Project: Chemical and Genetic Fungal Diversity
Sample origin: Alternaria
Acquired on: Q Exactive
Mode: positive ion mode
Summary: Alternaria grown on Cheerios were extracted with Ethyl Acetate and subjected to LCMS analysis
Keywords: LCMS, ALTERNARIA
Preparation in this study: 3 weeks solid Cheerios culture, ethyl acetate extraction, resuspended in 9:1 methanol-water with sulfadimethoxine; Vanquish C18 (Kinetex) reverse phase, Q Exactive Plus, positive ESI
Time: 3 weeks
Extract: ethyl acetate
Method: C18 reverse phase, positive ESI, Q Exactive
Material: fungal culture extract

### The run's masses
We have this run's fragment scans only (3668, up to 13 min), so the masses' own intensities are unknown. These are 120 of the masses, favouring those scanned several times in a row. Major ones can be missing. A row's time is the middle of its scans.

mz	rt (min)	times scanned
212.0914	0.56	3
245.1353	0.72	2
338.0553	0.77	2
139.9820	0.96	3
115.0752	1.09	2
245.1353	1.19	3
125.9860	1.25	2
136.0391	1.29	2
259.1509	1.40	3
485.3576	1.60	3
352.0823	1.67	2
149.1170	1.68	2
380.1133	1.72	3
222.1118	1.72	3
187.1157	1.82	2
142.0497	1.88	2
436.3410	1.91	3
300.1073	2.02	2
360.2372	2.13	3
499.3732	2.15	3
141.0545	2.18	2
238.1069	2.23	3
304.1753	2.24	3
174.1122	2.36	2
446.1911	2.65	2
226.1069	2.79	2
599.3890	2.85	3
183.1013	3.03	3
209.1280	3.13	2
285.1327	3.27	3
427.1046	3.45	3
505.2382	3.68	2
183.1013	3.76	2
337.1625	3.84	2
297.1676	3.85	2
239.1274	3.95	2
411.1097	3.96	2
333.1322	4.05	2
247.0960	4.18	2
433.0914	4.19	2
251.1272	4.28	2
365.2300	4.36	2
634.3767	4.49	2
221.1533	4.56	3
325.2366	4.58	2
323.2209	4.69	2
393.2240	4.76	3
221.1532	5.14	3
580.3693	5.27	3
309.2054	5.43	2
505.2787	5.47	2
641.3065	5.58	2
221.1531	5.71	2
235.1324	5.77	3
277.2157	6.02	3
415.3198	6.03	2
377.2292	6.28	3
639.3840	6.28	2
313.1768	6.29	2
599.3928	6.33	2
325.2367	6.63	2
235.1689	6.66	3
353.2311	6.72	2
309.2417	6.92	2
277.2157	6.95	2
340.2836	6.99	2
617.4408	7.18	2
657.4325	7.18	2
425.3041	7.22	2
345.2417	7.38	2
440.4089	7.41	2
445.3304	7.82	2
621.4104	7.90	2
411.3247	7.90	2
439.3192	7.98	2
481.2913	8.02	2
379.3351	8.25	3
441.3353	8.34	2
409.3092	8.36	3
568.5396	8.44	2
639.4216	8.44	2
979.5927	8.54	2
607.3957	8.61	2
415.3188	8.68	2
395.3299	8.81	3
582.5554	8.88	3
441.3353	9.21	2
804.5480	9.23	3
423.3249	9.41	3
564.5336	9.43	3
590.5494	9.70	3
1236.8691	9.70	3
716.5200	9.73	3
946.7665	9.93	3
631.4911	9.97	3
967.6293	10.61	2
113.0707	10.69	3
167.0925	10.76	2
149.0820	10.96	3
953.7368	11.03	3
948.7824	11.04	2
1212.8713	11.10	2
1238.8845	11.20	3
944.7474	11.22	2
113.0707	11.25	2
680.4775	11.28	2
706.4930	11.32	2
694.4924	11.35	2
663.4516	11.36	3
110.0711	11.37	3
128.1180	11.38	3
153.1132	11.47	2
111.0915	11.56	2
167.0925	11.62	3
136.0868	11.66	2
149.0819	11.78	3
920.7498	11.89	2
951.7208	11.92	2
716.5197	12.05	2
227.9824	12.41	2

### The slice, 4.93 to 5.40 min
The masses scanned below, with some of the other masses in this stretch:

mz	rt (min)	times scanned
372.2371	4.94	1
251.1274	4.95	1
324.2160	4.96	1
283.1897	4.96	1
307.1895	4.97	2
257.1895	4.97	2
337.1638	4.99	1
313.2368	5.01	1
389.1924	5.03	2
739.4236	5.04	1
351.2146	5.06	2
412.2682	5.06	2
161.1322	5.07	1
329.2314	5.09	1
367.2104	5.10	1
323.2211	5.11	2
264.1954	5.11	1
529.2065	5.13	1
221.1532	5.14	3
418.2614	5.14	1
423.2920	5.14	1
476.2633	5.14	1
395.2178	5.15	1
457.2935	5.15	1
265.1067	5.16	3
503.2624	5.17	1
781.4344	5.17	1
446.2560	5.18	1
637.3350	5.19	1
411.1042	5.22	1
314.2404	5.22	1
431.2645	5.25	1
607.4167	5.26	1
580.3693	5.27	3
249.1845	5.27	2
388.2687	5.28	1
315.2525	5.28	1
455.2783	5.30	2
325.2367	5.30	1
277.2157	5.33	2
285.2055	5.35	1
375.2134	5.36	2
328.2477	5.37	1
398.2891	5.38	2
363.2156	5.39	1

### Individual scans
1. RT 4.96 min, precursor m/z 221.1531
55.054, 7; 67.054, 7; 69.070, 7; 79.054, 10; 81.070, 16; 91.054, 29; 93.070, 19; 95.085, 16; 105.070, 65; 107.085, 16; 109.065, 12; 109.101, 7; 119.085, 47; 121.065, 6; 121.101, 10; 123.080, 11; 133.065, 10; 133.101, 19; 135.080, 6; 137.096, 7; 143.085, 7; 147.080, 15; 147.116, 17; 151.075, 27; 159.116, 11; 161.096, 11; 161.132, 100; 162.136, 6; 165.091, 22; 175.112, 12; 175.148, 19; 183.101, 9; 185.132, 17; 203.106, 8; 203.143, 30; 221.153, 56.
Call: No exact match. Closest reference: Dihydrojasmonic Acid, CCCCCC1C(=O)CCC1CC(=O)O ([M+H-H2O]+ 195.1380), shifted by +26.0157 (+C2H2). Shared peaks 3, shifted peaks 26. Ion formula C14H21O2+. Likely change: C2H2 more (two carbons and a double bond). Treat the relationship as a lead only.
Annotated peaks:
- 55.054 C4H7+ (C10H14O2 lost)
- 67.054 C5H7+ (C9H14O2 lost)
- 69.070 C5H9+ (C9H12O2 lost)
- 79.054 C6H7+ (C8H14O2 lost)
- 81.070 C6H9+ (C8H12O2 lost)
- 91.054 C7H7+ (C7H14O2 lost)
- 93.070 C7H9+ (C7H12O2 lost)
- 95.085 C7H11+ (C7H10O2 lost)
- 105.070 C8H9+ (C6H12O2 lost)
- 107.085 C8H11+ (C6H10O2 lost)
- 109.065 C7H9O+ (C7H12O lost)
- 109.101 C8H13+ (C6H8O2 lost)
- 119.085 C9H11+ (C5H10O2 lost)
- 121.065 C8H9O+ (C6H12O lost)
- 123.080 C8H11O+ (C6H10O lost)
- 133.065 C9H9O+ (C5H12O lost)
- 133.101 C10H13+ (C4H8O2 lost)
- 135.080 C9H11O+ (C5H10O lost)
- 137.096 C9H13O+ (C5H8O lost)
- 143.085 C11H11+
- 147.080 C10H11O+ (C4H10O lost)
- 147.116 C11H15+ (C3H6O2 lost)
- 151.075 C9H11O2+ (C5H10 lost)
- 159.116 C12H15+ (C2H6O2 lost)
- 161.096 C11H13O+ (C3H8O lost)
- 161.132 C12H17+ (C2H4O2 lost)
- 165.091 C10H13O2+ (C4H8 lost)
- 175.148 C13H19+ (CH2O2 lost)
- 185.132 C14H17+ (2 H2O lost)
- 203.143 C14H19O+ (H2O lost)
- 221.153 C14H21O2+ precursor

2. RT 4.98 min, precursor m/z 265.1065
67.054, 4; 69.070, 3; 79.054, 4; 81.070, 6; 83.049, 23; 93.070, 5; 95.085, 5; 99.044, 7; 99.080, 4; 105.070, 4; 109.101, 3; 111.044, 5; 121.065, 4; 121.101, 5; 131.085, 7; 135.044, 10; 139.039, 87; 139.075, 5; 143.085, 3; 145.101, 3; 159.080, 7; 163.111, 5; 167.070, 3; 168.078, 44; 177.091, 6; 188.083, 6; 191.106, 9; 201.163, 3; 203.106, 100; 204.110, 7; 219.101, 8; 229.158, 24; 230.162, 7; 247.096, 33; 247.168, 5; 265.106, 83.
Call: Likely formula C14H16O5 ([M+H]+, ion C14H17O5+).
Annotated peaks:
- 81.070 C6H9+ (C8H8O5 lost)
- 83.049 C5H7O+ (C9H10O4 lost)
- 93.070 C7H9+ (C7H8O5 lost)
- 95.085 C7H11+ (C7H6O5 lost)
- 99.044 C5H7O2+ (C9H10O3 lost)
- 111.044 C6H7O2+ (C8H10O3 lost)
- 121.065 C8H9O+ (C6H8O4 lost)
- 131.085 C10H11+ (C4H6O5 lost)
- 135.044 C8H7O2+ (C6H10O3 lost)
- 139.039 C7H7O3+ (C7H10O2 lost)
- 139.075 C8H11O2+ (C6H6O3 lost)
- 159.080 C11H11O+ (C3H6O4 lost)
- 163.111 C11H15O+ (C3H2O4 lost)
- 168.078 C9H12O3+•
- 177.091 C11H13O2+ (C3H4O3 lost)
- 191.106 C12H15O2+ (C2H2O3 lost)
- 203.106 C13H15O2+ (CH2O3 lost)
- 219.101 C13H15O3+ (CH2O2 lost)
- 247.096 C14H15O4+ (H2O lost)
- 265.106 C14H17O5+ precursor
Ranked candidates for C14H16O5 [M+H]+:
- COc1cc(C(C)C2OC(=O)C=C2C)oc(=O)c1C 10%
- Infectopyrone, COc1cc(C(C)=CC(C)=CC(=O)O)oc(=O)c1C 5%
- other 85%

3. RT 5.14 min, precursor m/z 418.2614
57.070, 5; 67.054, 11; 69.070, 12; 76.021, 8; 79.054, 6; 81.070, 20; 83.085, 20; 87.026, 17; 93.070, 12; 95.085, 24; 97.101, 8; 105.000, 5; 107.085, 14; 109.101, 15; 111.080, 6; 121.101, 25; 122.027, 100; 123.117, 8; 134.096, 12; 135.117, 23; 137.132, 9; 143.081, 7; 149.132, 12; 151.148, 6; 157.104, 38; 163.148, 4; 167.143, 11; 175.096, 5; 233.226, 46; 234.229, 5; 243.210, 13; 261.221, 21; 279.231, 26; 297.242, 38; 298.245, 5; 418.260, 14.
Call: Likely formula C21H39NO5S ([M+H]+, ion C21H40NO5S+).
Annotated peaks:
- 57.070 C4H9+
- 67.054 C5H7+
- 69.070 C5H9+
- 76.021 C2H6NS+
- 79.054 C6H7+
- 81.070 C6H9+
- 83.085 C6H11+
- 87.026 C4H7S+
- 93.070 C7H9+
- 95.085 C7H11+
- 97.101 C7H13+
- 105.000 C3H5O2S+
- 107.085 C8H11+
- 109.101 C8H13+
- 111.080 C7H11O+
- 122.027 C3H8NO2S+
- 123.117 C9H15+
- 134.096 C9H12N+
- 135.117 C10H15+
- 137.132 C10H17+
- 149.132 C11H17+
- 151.148 C11H19+
- 157.104 C9H17S+
- 163.148 C12H19+
- 167.143 C11H19O+
- 175.096 C8H15O4+
- 233.226 C17H29+ (C4H11NO5S lost)
- 243.210 C18H27+
- 261.221 C18H29O+
- 279.231 C18H31O2+ (C3H9NO3S lost)
- 297.242 C18H33O3+ (C3H7NO2S lost)
- 418.260 C21H40NO5S+ precursor

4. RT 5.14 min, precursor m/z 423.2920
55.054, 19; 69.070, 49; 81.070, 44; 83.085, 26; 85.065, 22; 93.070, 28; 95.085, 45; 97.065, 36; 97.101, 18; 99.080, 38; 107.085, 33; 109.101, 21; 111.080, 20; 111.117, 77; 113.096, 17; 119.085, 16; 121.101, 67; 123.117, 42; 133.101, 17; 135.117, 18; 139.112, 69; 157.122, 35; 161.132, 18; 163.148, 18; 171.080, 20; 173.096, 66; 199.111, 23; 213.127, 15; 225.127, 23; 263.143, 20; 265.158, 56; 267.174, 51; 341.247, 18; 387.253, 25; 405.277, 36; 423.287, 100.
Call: Low-mass fragments fit 163.148 C12H19+, 161.132 C12H17+, 157.122 C9H17O2+, 139.112 C9H15O+, 135.117 C10H15+, 133.101 C10H13+, 123.117 C9H15+, 119.085 C9H11+, 113.096 C7H13O+, 111.117 C8H15+, 111.080 C7H11O+, 109.101 C8H13+, 107.085 C8H11+, 99.080 C6H11O+, 97.101 C7H13+, 97.065 C6H9O+, 95.085 C7H11+, 93.070 C7H9+, 85.065 C5H9O+, 83.085 C6H11+, 81.070 C6H9+, 69.070 C5H9+, 55.054 C4H7+. Candidate ion formulas, none certain: C25H43O3S+, score 0.13. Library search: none.

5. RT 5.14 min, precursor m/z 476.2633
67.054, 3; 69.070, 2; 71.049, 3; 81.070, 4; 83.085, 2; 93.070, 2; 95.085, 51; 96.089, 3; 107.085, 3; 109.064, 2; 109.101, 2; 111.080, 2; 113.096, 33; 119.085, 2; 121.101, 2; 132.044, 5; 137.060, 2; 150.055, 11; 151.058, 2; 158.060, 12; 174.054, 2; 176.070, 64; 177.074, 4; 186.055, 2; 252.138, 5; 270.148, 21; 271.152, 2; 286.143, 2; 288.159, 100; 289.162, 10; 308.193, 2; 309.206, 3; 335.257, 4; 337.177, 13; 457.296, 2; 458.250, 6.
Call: Likely formula C26H37NO7 ([M+H]+, ion C26H38NO7+).
Annotated peaks:
- 95.085 C7H11+
- 113.096 C7H13O+
- 132.044 C8H6NO+
- 150.055 C8H8NO2+
- 158.060 C10H8NO+
- 176.070 C10H10NO2+
- 252.138 C17H18NO+
- 270.148 C17H20NO2+
- 288.159 C17H22NO3+ (C9H16O4 lost)

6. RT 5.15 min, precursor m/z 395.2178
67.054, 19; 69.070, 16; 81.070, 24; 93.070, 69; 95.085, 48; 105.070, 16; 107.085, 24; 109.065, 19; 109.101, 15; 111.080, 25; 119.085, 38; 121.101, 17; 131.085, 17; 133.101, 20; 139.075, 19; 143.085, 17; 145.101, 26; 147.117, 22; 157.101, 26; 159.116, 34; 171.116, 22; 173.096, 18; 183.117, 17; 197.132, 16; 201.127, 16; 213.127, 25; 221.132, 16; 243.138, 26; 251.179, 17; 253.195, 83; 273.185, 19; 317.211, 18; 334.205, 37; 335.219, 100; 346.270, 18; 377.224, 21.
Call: Low-mass fragments fit 171.116 C13H15+, 159.116 C12H15+, 157.101 C12H13+, 147.117 C11H15+, 145.101 C11H13+, 143.085 C11H11+, 139.075 C8H11O2+, 133.101 C10H13+, 131.085 C10H11+, 119.085 C9H11+, 111.080 C7H11O+, 109.101 C8H13+, 109.065 C7H9O+, 107.085 C8H11+, 105.070 C8H9+, 95.085 C7H11+, 93.070 C7H9+, 81.070 C6H9+, 69.070 C5H9+, 67.054 C5H7+. No formula scored well. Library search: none.

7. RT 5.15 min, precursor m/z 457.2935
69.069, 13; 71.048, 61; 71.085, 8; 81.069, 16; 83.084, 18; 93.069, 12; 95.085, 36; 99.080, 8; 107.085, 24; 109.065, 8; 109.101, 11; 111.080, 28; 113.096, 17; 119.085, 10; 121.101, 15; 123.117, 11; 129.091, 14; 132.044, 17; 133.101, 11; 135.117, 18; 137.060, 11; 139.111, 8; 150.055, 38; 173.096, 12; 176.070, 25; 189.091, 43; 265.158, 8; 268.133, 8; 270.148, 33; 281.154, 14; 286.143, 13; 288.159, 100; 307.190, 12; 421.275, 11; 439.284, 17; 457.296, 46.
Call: The ion is C28H41O5+. This scan alone may not settle the call.
Annotated peaks:
- 69.069 C5H9+
- 71.048 C4H7O+
- 71.085 C5H11+
- 81.069 C6H9+
- 83.084 C6H11+
- 93.069 C7H9+
- 95.085 C7H11+
- 99.080 C6H11O+
- 107.085 C8H11+
- 109.065 C7H9O+
- 109.101 C8H13+
- 111.080 C7H11O+
- 113.096 C7H13O+
- 119.085 C9H11+
- 123.117 C9H15+
- 129.091 C7H13O2+
- 133.101 C10H13+
- 135.117 C10H15+
- 137.060 C8H9O2+
- 139.111 C9H15O+
- 173.096 C12H13O+
- 189.091 C12H13O2+
- 265.158 C19H21O+ (C9H20O4 lost)
- 281.154 C19H21O2+ (C9H20O3 lost)
- 307.190 C18H27O4+ (C10H14O lost)
- 439.284 C28H39O4+ (H2O lost)
- 457.296 C28H41O5+ precursor

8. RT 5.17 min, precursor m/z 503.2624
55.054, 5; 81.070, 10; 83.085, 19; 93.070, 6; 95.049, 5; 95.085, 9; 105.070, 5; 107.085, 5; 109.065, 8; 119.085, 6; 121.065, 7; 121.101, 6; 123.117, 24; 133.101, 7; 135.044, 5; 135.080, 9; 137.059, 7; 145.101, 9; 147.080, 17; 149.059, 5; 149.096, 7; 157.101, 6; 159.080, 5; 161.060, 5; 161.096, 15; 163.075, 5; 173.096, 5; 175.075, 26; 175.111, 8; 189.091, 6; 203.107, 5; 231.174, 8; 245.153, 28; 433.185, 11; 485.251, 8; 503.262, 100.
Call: Tentative composition C28H39O8+. This scan alone may not settle the call.
Annotated peaks:
- 55.054 C4H7+
- 81.070 C6H9+
- 83.085 C6H11+
- 93.070 C7H9+
- 95.049 C6H7O+
- 95.085 C7H11+
- 105.070 C8H9+
- 107.085 C8H11+
- 109.065 C7H9O+
- 119.085 C9H11+
- 121.065 C8H9O+
- 123.117 C9H15+
- 133.101 C10H13+
- 135.044 C8H7O2+
- 135.080 C9H11O+
- 137.059 C8H9O2+
- 145.101 C11H13+
- 147.080 C10H11O+
- 149.059 C9H9O2+
- 149.096 C10H13O+
- 157.101 C12H13+
- 159.080 C11H11O+
- 161.060 C10H9O2+
- 161.096 C11H13O+
- 163.075 C10H11O2+
- 173.096 C12H13O+
- 175.075 C11H11O2+
- 175.111 C12H15O+
- 189.091 C12H13O2+
- 203.107 C13H15O2+
- 231.174 C16H23O+
- 245.153 C16H21O2+
- 433.185 C23H29O8+ (C5H10 lost)
- 503.262 C28H39O8+ precursor

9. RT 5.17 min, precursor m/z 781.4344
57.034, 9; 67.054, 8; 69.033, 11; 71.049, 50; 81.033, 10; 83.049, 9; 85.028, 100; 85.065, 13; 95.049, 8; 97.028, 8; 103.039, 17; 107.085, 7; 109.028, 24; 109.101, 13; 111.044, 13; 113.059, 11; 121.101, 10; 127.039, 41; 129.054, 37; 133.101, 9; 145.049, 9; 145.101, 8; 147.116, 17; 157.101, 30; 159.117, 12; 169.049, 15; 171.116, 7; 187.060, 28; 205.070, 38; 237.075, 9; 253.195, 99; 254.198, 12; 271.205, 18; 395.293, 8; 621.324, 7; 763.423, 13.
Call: Likely formula C41H64O14 ([M+H]+, ion C41H65O14+). Class: Steroids and steroid derivatives.
Annotated peaks:
- 57.034 C3H5O+
- 67.054 C5H7+
- 69.033 C4H5O+
- 71.049 C4H7O+
- 81.033 C5H5O+
- 83.049 C5H7O+
- 85.028 C4H5O2+
- 85.065 C5H9O+
- 95.049 C6H7O+
- 97.028 C5H5O2+
- 103.039 C4H7O3+
- 107.085 C8H11+
- 109.028 C6H5O2+
- 109.101 C8H13+
- 111.044 C6H7O2+
- 113.059 C6H9O2+
- 127.039 C6H7O3+
- 129.054 C6H9O3+
- 133.101 C10H13+
- 145.049 C6H9O4+
- 145.101 C11H13+
- 147.116 C11H15+
- 157.101 C12H13+
- 159.117 C12H15+
- 169.049 C8H9O4+
- 171.116 C13H15+
- 187.060 C8H11O5+
- 205.070 C8H13O6+
- 237.075 C12H13O5+
- 253.195 C19H25+
- 271.205 C19H27O+
- 395.293 C27H39O2+
- 621.324 C33H49O11+ (C8H16O3 lost)
- 763.423 C41H63O13+ (H2O lost)

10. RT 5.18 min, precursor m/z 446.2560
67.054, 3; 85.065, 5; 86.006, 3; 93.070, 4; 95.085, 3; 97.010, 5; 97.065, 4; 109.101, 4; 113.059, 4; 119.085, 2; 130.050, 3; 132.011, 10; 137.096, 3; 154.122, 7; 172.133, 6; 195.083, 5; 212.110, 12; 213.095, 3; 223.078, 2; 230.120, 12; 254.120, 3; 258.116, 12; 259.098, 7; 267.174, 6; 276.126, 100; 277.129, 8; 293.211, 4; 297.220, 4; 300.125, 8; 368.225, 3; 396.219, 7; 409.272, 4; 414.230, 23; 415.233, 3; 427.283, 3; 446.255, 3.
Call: Tentative composition C22H40NO6S+.
Annotated peaks:
- 85.065 C5H9O+
- 93.070 C7H9+
- 97.010 C5H5S+
- 109.101 C8H13+
- 113.059 C6H9O2+
- 132.011 C4H6NO2S+
- 154.122 C9H16NO+
- 172.133 C9H18NO2+
- 195.083 C11H15OS+
- 212.110 C11H18NOS+
- 230.120 C11H20NO2S+
- 258.116 C12H20NO3S+ (C10H20O3 lost)
- 259.098 C12H19O4S+ (C10H21NO2 lost)
- 267.174 C19H23O+
- 276.126 C12H22NO4S+ (C10H18O2 lost)
- 293.211 C18H29O3+ (C4H11NO3S lost)
- 297.220 C21H29O+
- 300.125 C14H22NO4S+ (C8H18O2 lost)
- 396.219 C21H34NO4S+
- 414.230 C21H36NO5S+ (CH4O lost)
- 446.255 C22H40NO6S+ precursor

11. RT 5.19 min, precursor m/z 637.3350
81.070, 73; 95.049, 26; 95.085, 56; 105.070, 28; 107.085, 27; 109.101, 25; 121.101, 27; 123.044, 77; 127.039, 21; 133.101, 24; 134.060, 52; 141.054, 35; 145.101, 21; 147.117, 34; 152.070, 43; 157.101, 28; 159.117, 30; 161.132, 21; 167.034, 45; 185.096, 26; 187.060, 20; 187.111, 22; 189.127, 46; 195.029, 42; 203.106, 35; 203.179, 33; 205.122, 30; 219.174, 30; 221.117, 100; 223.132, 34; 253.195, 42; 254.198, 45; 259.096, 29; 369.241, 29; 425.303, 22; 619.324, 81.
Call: Losses from the precursor: H2O to 619.324. Low-mass fragments fit 161.132 C12H17+, 159.117 C12H15+, 157.101 C12H13+, 152.070 C8H10NO2+, 147.117 C11H15+, 145.101 C11H13+, 141.054 C7H9O3+, 133.101 C10H13+, 127.039 C6H7O3+, 123.044 C7H7O2+, 109.101 C8H13+, 107.085 C8H11+, 105.070 C8H9+, 95.085 C7H11+, 95.049 C6H7O+, 81.070 C6H9+. Candidate ion formulas, none certain: C36H46N4NaO5+, score 0.11; C32H50ClN4O7+, score 0.08. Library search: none.

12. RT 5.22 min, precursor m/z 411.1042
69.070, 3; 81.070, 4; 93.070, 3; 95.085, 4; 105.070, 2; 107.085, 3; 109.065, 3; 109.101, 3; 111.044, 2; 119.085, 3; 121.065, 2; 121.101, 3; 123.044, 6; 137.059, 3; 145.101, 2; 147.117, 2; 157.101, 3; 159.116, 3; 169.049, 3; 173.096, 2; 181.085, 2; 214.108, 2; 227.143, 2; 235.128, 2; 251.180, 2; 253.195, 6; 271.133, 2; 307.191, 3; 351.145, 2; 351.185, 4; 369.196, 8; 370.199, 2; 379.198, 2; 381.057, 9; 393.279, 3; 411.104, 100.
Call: Tentative composition C20H20NaO8+.
Annotated peaks:
- 69.070 C5H9+
- 81.070 C6H9+
- 93.070 C7H9+
- 95.085 C7H11+
- 105.070 C8H9+
- 107.085 C8H11+
- 109.065 C7H9O+
- 109.101 C8H13+
- 111.044 C6H7O2+
- 119.085 C9H11+
- 121.065 C8H9O+
- 123.044 C7H7O2+
- 137.059 C8H9O2+
- 145.101 C11H13+
- 147.117 C11H15+
- 157.101 C12H13+
- 159.116 C12H15+
- 169.049 C8H9O4+
- 173.096 C12H13O+
- 181.085 C10H13O3+
- 227.143 C16H19O+ (C4HNaO7 lost)
- 271.133 C17H19O3+ (C3HNaO5 lost)
- 381.057 C18H14NaO8+ (C2H6 lost)
- 411.104 C20H20NaO8+ precursor

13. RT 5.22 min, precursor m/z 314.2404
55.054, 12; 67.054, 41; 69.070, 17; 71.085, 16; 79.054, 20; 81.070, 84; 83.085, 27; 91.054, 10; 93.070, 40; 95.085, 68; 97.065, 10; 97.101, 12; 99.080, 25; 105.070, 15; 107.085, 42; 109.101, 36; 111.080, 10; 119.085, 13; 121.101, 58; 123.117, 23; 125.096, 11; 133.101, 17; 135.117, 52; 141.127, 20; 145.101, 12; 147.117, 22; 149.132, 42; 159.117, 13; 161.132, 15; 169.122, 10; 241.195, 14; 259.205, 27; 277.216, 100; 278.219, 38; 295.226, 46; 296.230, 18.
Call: Tentative composition C18H33O4+. What was isolated is the M+1 isotope of that ion.

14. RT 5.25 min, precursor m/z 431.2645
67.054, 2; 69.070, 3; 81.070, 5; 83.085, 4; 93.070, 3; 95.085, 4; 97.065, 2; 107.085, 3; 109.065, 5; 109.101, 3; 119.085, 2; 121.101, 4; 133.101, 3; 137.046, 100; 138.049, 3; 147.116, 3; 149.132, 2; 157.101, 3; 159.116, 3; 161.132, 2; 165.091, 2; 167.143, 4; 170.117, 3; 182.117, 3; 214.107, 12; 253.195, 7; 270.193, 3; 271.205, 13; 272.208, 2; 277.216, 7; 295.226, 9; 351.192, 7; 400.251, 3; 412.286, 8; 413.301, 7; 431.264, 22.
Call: Low-mass fragments fit 137.046 C5H5N4O+, 81.070 C6H9+. Candidate ion formulas, none certain: C23H35N4O4+, score 0.30. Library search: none.

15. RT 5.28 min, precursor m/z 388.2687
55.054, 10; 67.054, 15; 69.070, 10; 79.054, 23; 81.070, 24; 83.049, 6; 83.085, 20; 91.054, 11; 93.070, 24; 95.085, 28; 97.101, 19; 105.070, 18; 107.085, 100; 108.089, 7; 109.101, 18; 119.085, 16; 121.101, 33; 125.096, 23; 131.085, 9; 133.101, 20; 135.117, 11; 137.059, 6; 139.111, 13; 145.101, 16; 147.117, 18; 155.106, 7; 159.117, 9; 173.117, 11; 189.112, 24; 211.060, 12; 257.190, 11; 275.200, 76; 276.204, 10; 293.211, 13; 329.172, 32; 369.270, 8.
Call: Likely formula C20H34O6 ([M+NH4]+, ion C20H38NO6+).
Annotated peaks:
- 55.054 C4H7+
- 67.054 C5H7+
- 69.070 C5H9+
- 79.054 C6H7+
- 81.070 C6H9+
- 83.049 C5H7O+
- 83.085 C6H11+
- 91.054 C7H7+
- 93.070 C7H9+
- 95.085 C7H11+
- 97.101 C7H13+
- 105.070 C8H9+
- 107.085 C8H11+
- 109.101 C8H13+
- 119.085 C9H11+
- 125.096 C8H13O+
- 131.085 C10H11+
- 133.101 C10H13+
- 135.117 C10H15+
- 137.059 C8H9O2+
- 139.111 C9H15O+
- 145.101 C11H13+
- 147.117 C11H15+
- 155.106 C9H15O2+
- 159.117 C12H15+
- 173.117 C9H17O3+
- 189.112 C9H17O4+ (C11H21NO2 lost)
- 211.060 C10H11O5+
- 257.190 C18H25O+
- 275.200 C18H27O2+
- 293.211 C18H29O3+

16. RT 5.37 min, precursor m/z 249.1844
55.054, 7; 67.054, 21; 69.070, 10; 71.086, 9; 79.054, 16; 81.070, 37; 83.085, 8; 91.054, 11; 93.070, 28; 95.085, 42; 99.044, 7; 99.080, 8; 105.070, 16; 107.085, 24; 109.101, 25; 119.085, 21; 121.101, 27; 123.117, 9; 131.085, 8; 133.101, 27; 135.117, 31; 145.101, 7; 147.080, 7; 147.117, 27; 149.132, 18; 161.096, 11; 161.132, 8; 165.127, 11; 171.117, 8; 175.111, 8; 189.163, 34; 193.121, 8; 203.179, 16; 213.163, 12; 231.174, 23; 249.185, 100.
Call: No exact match. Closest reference: FA 20:4 ([M+H]+ 305.2475), shifted by -56.0626 (-C4H8). 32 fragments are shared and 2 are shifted. That gives C16H24O2 ([M+H]+). Reads as C4H8 fewer (shorter chain). The link is tentative.
Annotated peaks:
- 55.054 C4H7+ (C12H18O2 lost)
- 67.054 C5H7+ (C11H18O2 lost)
- 69.070 C5H9+ (C11H16O2 lost)
- 71.086 C5H11+ (C11H14O2 lost)
- 79.054 C6H7+ (C10H18O2 lost)
- 81.070 C6H9+ (C10H16O2 lost)
- 83.085 C6H11+ (C10H14O2 lost)
- 91.054 C7H7+ (C9H18O2 lost)
- 93.070 C7H9+ (C9H16O2 lost)
- 95.085 C7H11+ (C9H14O2 lost)
- 99.080 C6H11O+ (C10H14O lost)
- 105.070 C8H9+ (C8H16O2 lost)
- 107.085 C8H11+ (C8H14O2 lost)
- 109.101 C8H13+ (C8H12O2 lost)
- 119.085 C9H11+ (C7H14O2 lost)
- 123.117 C9H15+ (C7H10O2 lost)
- 131.085 C10H11+ (C6H14O2 lost)
- 133.101 C10H13+ (C6H12O2 lost)
- 135.117 C10H15+ (C6H10O2 lost)
- 145.101 C11H13+ (C5H12O2 lost)
- 147.080 C10H11O+ (C6H14O lost)
- 147.117 C11H15+ (C5H10O2 lost)
- 149.132 C11H17+ (C5H8O2 lost)
- 161.096 C11H13O+ (C5H12O lost)
- 161.132 C12H17+ (C4H8O2 lost)
- 171.117 C13H15+
- 175.111 C12H15O+ (C4H10O lost)
- 189.163 C14H21+ (C2H4O2 lost)
- 193.121 C12H17O2+ (C4H8 lost)
- 231.174 C16H23O+ (H2O lost)
- 249.185 C16H25O2+ precursor

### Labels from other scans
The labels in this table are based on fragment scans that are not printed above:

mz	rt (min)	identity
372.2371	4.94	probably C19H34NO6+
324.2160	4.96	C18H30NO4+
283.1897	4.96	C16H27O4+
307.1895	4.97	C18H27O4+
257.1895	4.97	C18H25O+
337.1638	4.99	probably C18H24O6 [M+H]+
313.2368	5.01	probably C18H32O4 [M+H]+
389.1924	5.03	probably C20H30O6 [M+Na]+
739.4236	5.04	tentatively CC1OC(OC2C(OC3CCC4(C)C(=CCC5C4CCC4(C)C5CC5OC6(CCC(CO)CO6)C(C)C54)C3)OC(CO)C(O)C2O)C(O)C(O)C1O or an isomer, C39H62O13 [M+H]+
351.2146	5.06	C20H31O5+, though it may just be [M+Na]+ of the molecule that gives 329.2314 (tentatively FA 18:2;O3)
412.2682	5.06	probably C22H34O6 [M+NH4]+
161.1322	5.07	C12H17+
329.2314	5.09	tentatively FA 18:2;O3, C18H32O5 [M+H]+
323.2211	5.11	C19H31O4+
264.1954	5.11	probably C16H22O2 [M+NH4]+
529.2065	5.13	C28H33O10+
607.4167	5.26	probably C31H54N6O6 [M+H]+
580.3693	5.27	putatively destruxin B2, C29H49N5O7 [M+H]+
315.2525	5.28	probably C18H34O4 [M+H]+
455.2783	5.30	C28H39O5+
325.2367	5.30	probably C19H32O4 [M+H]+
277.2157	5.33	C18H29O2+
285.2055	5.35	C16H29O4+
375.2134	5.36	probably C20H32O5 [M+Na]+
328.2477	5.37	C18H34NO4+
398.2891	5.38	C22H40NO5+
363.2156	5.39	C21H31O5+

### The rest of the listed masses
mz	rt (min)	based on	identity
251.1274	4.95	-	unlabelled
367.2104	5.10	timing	probably [M+H]+ of the molecule that gives 389.1924 (C20H30O6)
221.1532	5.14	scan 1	C14H21O2+
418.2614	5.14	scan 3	probably C21H39NO5S [M+H]+
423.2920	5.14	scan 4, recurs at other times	unlabelled (perhaps background, or a peak's tail)
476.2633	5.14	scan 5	probably C26H37NO7 [M+H]+
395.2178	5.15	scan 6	unlabelled
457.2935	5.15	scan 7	probably C28H41O5+
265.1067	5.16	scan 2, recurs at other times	probably C14H16O5 [M+H]+ (perhaps background, or a peak's tail)
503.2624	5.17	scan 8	tentatively C28H39O8+
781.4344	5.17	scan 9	probably C41H64O14 [M+H]+
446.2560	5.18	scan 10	tentatively C22H40NO6S+
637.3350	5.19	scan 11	unlabelled
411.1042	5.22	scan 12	tentatively C20H20NaO8+
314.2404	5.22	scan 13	perhaps an isotope peak of C18H33O4+
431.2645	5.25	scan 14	unlabelled
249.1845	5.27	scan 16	probably C16H24O2 [M+H]+
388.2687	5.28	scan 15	probably C20H34O6 [M+NH4]+

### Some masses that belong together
- At 5.03 min, 2 masses probably come from one molecule, C20H30O6: 389.1924 [M+Na]+ and 367.2104 [M+H]+.